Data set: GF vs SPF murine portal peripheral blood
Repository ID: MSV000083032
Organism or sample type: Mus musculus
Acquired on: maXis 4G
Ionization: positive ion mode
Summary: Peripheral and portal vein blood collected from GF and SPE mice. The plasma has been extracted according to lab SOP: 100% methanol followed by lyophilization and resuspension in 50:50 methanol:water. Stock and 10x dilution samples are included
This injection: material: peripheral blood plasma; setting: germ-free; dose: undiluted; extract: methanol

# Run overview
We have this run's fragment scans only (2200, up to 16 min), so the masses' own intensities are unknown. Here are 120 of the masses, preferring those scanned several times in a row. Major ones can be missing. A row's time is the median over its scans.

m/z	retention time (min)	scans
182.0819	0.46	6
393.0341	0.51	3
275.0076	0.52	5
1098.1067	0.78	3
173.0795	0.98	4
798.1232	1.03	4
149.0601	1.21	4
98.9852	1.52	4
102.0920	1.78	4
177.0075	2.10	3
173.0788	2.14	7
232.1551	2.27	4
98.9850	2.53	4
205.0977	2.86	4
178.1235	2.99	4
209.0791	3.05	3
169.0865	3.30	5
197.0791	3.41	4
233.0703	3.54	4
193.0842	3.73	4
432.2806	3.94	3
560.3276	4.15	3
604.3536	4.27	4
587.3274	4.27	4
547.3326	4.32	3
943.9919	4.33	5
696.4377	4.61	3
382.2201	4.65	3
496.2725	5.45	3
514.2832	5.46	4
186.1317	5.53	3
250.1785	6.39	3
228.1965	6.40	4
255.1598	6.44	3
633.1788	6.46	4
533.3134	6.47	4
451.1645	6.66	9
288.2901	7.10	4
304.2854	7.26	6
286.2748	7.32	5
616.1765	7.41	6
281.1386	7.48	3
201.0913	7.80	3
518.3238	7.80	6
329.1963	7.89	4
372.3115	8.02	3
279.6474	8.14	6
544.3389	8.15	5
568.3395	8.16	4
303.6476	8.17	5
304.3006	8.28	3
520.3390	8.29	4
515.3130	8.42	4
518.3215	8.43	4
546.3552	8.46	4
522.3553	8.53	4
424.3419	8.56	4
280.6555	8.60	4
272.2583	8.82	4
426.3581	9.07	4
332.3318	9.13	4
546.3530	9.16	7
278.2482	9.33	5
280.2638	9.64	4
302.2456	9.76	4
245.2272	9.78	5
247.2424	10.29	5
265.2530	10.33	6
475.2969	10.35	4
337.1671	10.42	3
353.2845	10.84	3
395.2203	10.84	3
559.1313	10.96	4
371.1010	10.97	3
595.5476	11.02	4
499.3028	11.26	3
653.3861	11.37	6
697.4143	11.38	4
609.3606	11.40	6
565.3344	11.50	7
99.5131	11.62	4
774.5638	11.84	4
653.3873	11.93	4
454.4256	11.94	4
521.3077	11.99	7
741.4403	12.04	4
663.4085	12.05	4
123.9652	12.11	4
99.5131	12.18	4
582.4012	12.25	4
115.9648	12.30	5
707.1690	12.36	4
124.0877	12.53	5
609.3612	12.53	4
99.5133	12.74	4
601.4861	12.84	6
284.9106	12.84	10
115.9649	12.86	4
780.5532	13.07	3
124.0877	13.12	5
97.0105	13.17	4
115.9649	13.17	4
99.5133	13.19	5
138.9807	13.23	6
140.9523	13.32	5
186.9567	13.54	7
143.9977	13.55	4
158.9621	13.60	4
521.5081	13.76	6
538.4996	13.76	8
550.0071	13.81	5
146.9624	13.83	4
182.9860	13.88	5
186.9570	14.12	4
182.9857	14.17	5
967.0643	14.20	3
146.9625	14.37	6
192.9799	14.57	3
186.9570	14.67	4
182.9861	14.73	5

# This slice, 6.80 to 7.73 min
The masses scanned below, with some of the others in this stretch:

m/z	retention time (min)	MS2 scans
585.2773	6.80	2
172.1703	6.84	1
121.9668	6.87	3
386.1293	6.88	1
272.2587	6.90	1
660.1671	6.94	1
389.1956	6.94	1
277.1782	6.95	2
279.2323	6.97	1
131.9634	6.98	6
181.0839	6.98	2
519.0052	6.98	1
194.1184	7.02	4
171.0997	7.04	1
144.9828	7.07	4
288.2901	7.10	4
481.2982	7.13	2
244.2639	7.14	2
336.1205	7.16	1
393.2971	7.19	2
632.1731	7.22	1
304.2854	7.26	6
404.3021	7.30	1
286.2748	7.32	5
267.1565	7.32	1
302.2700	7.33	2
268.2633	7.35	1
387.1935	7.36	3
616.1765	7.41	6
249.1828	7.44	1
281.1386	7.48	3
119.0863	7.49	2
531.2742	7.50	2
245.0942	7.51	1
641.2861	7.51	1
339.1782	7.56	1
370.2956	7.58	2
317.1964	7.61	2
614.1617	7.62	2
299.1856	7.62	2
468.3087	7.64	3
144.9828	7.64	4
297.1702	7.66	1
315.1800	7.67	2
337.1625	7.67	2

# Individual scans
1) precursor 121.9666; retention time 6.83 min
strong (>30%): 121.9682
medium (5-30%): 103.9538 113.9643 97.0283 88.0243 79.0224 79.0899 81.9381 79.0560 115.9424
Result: Reads as inorganic or metal-containing ion. A better scan would help confirm this.

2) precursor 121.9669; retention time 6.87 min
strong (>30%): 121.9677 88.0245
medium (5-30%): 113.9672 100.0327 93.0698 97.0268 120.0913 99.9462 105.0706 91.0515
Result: Reads as inorganic or metal-containing ion. A better scan would help confirm this.

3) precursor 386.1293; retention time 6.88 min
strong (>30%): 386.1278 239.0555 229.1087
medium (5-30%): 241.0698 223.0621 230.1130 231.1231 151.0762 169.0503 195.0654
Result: Tentative composition C18H20N5O3S+. A better scan would help confirm this.
Fragment ions:
151.0762 C9H11O2+
195.0654 C8H9N3O3+•
223.0621 C12H7N4O+ (C6H13NO2S lost)
229.1087 C12H13N4O+ (C6H7NO2S lost)
230.1130 C15H18S+•
241.0698 C15H13OS+ (C3H7N5O2 lost)
386.1278 precursor

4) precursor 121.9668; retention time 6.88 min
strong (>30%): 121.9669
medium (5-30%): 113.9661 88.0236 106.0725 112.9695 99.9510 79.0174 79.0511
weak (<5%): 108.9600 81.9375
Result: Reads as inorganic or metal-containing ion. A better scan would help confirm this.

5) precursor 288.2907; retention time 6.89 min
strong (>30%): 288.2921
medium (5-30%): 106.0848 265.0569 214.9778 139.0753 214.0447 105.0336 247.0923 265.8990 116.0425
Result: Tentative composition C17H38NO2+. A better scan would help confirm this.

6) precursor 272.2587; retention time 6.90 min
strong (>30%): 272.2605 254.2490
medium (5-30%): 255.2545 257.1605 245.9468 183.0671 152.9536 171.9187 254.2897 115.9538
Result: Ion formula C16H34NO2+; adduct and structure open.
Fragment ions:
254.2490 C16H32NO+ (H2O lost)
272.2605 precursor

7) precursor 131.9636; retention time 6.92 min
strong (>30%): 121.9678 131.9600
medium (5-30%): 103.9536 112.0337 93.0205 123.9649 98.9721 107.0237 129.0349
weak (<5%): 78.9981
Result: Reads as inorganic or metal-containing ion.

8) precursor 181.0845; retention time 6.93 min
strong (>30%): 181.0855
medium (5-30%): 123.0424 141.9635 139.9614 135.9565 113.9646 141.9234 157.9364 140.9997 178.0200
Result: Reads as inorganic or metal-containing ion. A better scan would help confirm this.

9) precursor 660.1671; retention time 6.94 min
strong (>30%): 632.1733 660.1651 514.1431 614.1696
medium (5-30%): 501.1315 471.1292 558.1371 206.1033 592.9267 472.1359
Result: Neutral losses: CO to 632.1733. Formula: undetermined. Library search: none.

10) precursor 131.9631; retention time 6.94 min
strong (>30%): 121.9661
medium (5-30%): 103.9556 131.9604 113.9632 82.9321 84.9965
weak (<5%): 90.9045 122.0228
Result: Reads as inorganic or metal-containing ion.

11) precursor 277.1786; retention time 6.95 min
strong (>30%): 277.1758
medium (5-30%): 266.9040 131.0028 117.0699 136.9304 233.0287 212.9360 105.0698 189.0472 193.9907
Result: Fragments with one fitting formula: 117.0699 C9H9+, 105.0698 C8H9+. Formula: undetermined. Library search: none.

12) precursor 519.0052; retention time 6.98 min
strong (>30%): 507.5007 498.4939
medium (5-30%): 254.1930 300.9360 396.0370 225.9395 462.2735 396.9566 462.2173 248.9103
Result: Formula: undetermined. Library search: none.

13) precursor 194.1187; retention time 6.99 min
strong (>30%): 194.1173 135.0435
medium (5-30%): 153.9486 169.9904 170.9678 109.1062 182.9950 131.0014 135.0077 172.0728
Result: Tentative composition C11H16NO2+. A better scan would help confirm this.

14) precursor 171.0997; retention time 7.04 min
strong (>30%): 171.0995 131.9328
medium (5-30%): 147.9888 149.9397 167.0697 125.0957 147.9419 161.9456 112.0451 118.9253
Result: Neutral losses: CH2O2 to 125.0957. Formula: undetermined. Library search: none.

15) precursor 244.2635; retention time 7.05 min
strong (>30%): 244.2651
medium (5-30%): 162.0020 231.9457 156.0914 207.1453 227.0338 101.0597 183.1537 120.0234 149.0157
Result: Tentative composition C15H34NO+. Some main peaks are unassigned, so the spectrum may be mixed.

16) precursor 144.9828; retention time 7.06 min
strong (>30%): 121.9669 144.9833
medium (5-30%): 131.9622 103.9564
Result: Reads as inorganic or metal-containing ion. A better scan would help confirm this.

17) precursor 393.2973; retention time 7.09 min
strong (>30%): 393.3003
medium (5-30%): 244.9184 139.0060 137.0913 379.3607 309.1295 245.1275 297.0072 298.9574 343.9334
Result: Tentative composition C22H42NaO4+. Another ion of the same compound would help confirm this.

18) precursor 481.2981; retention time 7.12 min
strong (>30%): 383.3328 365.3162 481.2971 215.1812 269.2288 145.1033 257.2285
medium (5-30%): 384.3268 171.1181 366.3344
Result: Fragments with one fitting formula: 171.1181 C13H15+. Formula: undetermined. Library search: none.

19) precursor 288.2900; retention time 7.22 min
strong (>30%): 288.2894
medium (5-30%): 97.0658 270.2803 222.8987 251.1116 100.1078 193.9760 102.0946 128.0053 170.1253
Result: Ion formula C17H38NO2+; adduct and structure open.

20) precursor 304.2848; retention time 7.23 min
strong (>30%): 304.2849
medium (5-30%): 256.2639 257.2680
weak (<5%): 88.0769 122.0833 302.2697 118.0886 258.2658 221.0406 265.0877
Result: Tentative composition C17H38NO3+.
Fragment ions:
88.0769 C4H10NO+
256.2639 C16H34NO+ (CH4O2 lost)
304.2849 precursor

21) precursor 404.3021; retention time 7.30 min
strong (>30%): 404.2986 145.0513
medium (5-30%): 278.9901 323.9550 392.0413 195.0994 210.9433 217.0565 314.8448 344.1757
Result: Formula: undetermined. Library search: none.

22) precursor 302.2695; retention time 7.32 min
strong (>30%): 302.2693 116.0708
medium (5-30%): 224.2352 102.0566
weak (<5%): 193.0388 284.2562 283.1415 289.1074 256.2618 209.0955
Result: Tentative composition C17H36NO3+.

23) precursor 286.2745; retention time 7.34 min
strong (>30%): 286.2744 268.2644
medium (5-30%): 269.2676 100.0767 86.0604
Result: Ion C17H36NO2+, likely [M+H]+ of C17H35NO2; structure open. A better scan would help confirm this.
Fragment ions:
86.0604 C4H8NO+
100.0767 C5H10NO+ (C12H26O lost)
268.2644 C17H34NO+ (H2O lost)
286.2744 precursor

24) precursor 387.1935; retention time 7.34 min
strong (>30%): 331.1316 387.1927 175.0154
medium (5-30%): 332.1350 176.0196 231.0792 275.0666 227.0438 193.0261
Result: Tentative composition C19H32O6P+.
Ranked candidates for C19H31O6P [M+H]+:
CC(C)(C)c1ccc(OP2(=O)OCC(CO)(CO)CO2)c(C(C)(C)C)c1 (in silico) (0.18)
other (0.82)
Fragment ions:
175.0154 C6H8O4P+
193.0261 C6H10O5P+ (C13H22O lost)
231.0792 C10H16O4P+ (C9H16O2 lost)
331.1316 C15H24O6P+ (C4H8 lost)
387.1927 precursor

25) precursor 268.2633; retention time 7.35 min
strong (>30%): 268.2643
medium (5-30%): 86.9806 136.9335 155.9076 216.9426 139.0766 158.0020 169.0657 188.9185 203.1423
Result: Ion formula C17H34NO+; adduct and structure open. Another ion of the same compound would help confirm this. Some main peaks are unassigned, so the spectrum may be mixed.

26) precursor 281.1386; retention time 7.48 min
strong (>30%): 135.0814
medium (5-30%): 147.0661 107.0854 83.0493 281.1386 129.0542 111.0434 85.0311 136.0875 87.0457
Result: Tentative composition C15H21O5+. A better scan would help confirm this.
Fragment ions:
83.0493 C5H7O+ (C10H14O4 lost)
107.0854 C8H11+ (C7H10O5 lost)
135.0814 C9H11O+ (C6H10O4 lost)
147.0661 C6H11O4+ (C9H10O lost)
281.1386 precursor

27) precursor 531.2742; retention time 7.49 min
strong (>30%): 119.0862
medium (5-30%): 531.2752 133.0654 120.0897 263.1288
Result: Fragments with one fitting formula: 119.0862 C9H11+. Tentative formulas, best first: C25H43N2O8S+ 0.11. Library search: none.

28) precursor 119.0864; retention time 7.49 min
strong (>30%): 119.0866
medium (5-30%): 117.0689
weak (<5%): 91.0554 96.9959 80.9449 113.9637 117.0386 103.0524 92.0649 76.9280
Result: Neutral losses: C2H4 to 91.0554. Fragments with one fitting formula: 91.0554 C7H7+. Possible markers: 91.0554 (benzyl or tropylium). Formula: undetermined. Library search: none.

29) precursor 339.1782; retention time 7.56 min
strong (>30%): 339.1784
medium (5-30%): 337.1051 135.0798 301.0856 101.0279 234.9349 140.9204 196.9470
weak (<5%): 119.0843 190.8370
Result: Ion formula C16H28NaO6+; adduct and structure open. Another ion of the same compound would help confirm this.

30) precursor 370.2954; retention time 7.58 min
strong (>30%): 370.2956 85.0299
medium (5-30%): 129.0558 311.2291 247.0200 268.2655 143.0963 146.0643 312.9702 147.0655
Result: Tentative composition C21H40NO4+.

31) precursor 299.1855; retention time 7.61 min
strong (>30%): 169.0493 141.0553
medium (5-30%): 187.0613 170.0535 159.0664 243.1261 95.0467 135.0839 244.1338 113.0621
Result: Ion C16H27O5+, likely [M+H]+ of C16H26O5; structure open.

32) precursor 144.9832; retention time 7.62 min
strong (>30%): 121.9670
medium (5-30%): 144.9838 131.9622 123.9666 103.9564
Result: Tentative composition C5H2N2NaS+. The call may need more than this one scan. Some main peaks are unassigned, so the spectrum may be mixed.

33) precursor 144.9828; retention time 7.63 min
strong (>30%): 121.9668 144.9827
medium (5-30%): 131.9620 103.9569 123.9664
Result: Likely chromium adduct ion: CrC2H7NO3+. A better scan would help confirm this.

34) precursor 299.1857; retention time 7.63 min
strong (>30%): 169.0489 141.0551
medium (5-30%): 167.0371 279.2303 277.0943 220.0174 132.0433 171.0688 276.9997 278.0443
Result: Tentative composition C16H27O5+.

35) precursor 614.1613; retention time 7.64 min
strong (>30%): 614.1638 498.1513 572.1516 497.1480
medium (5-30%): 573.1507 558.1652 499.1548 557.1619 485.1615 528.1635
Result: Neutral losses: C2H2O to 572.1516, C3H2O3 to 528.1635. Formula: undetermined. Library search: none.

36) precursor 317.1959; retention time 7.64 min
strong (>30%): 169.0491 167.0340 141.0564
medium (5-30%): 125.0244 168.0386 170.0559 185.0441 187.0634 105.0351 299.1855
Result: Tentative composition C16H29O6+.

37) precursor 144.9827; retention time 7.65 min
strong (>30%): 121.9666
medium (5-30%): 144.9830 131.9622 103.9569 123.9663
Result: Tentative composition C5H2N2NaS+. The call may need more than this one scan. Some main peaks are unassigned, so the spectrum may be mixed.

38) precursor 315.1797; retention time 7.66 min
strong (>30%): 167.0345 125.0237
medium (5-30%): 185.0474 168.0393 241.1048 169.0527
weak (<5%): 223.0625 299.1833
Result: Tentative composition C16H27O6+. Another ion of the same compound would help confirm this.
Fragment ions:
125.0237 C6H5O3+ (C10H22O3 lost)
167.0345 C8H7O4+

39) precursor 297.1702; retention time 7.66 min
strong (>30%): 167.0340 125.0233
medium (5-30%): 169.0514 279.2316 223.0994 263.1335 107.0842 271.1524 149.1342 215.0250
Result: Tentative composition C16H25O5+.
Ranked candidates for C16H24O5 [M+H]+:
3,4-di(butan-2-yloxy)-5-methoxybenzoic acid, CCC(C)Oc1cc(C(=O)O)cc(OC)c1OC(C)CC (0.12)
3,5-di(butan-2-yloxy)-4-methoxybenzoic acid, CCC(C)Oc1cc(C(=O)O)cc(OC(C)CC)c1OC (0.07)
other (0.81)
Fragment ions:
125.0233 C6H5O3+ (C10H20O2 lost)
149.1342 C11H17+ (C5H8O5 lost)
167.0340 C8H7O4+ (C8H18O lost)

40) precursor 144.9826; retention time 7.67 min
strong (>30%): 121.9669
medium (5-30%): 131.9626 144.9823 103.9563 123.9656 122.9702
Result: Likely chromium adduct ion: CrC2H7NO3+. A better scan would help confirm this.

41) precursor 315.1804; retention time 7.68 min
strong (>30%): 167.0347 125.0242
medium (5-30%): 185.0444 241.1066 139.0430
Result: Tentative composition C16H27O6+. Another ion of the same compound would help confirm this.
Fragment ions:
125.0242 C6H5O3+ (C10H22O3 lost)
167.0347 C8H7O4+
185.0444 C8H9O5+ (C8H18O lost)

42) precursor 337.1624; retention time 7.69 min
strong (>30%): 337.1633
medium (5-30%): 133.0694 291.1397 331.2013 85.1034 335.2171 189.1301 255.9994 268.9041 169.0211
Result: Formula: undetermined. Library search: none.

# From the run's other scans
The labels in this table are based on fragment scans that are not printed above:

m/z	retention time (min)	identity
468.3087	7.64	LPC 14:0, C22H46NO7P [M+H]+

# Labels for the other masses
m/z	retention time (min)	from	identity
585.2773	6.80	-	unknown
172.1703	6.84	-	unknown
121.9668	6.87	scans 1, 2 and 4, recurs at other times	probably an inorganic or metal-containing ion (perhaps background, or a peak's tail)
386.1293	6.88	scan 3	tentatively C18H20N5O3S+
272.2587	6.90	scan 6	C16H34NO2+
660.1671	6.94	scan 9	unknown
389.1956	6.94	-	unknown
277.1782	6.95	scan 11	unknown
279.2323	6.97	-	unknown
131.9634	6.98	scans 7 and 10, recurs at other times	probably an inorganic or metal-containing ion (perhaps background, or a peak's tail)
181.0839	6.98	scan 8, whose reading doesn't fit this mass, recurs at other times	unknown (perhaps background, or a peak's tail)
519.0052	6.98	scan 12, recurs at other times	unknown (perhaps background, or a peak's tail)
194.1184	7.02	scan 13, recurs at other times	tentatively C11H16NO2+ (perhaps background, or a peak's tail)
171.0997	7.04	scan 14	unknown
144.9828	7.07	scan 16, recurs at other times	probably an inorganic or metal-containing ion (perhaps background, or a peak's tail)
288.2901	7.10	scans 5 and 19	tentatively C17H38NO2+
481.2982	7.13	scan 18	unknown
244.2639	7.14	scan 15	tentatively C15H34NO+ (the spectrum may be mixed)
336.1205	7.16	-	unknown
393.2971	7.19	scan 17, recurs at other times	tentatively C22H42NaO4+ (perhaps background, or a peak's tail)
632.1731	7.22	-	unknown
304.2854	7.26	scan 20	tentatively C17H38NO3+
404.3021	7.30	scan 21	unknown
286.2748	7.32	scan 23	probably C17H35NO2 [M+H]+
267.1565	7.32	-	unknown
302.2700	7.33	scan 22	tentatively C17H36NO3+
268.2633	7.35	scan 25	probably C17H34NO+ (the spectrum may be mixed)
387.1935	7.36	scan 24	tentatively C19H32O6P+
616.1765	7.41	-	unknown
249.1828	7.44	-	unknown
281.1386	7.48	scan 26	tentatively C15H21O5+
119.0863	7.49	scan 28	unknown
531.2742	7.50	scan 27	unknown
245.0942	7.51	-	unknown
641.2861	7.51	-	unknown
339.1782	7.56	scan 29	probably C16H28NaO6+
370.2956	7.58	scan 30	tentatively C21H40NO4+
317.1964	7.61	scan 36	tentatively C16H29O6+
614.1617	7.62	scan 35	unknown
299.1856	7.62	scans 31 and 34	probably C16H26O5 [M+H]+
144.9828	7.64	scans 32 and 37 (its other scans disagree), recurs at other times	tentatively C5H2N2NaS+ (the spectrum may be mixed) (perhaps background, or a peak's tail)
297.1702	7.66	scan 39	tentatively C16H25O5+
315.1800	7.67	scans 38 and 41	tentatively C16H27O6+
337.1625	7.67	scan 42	unknown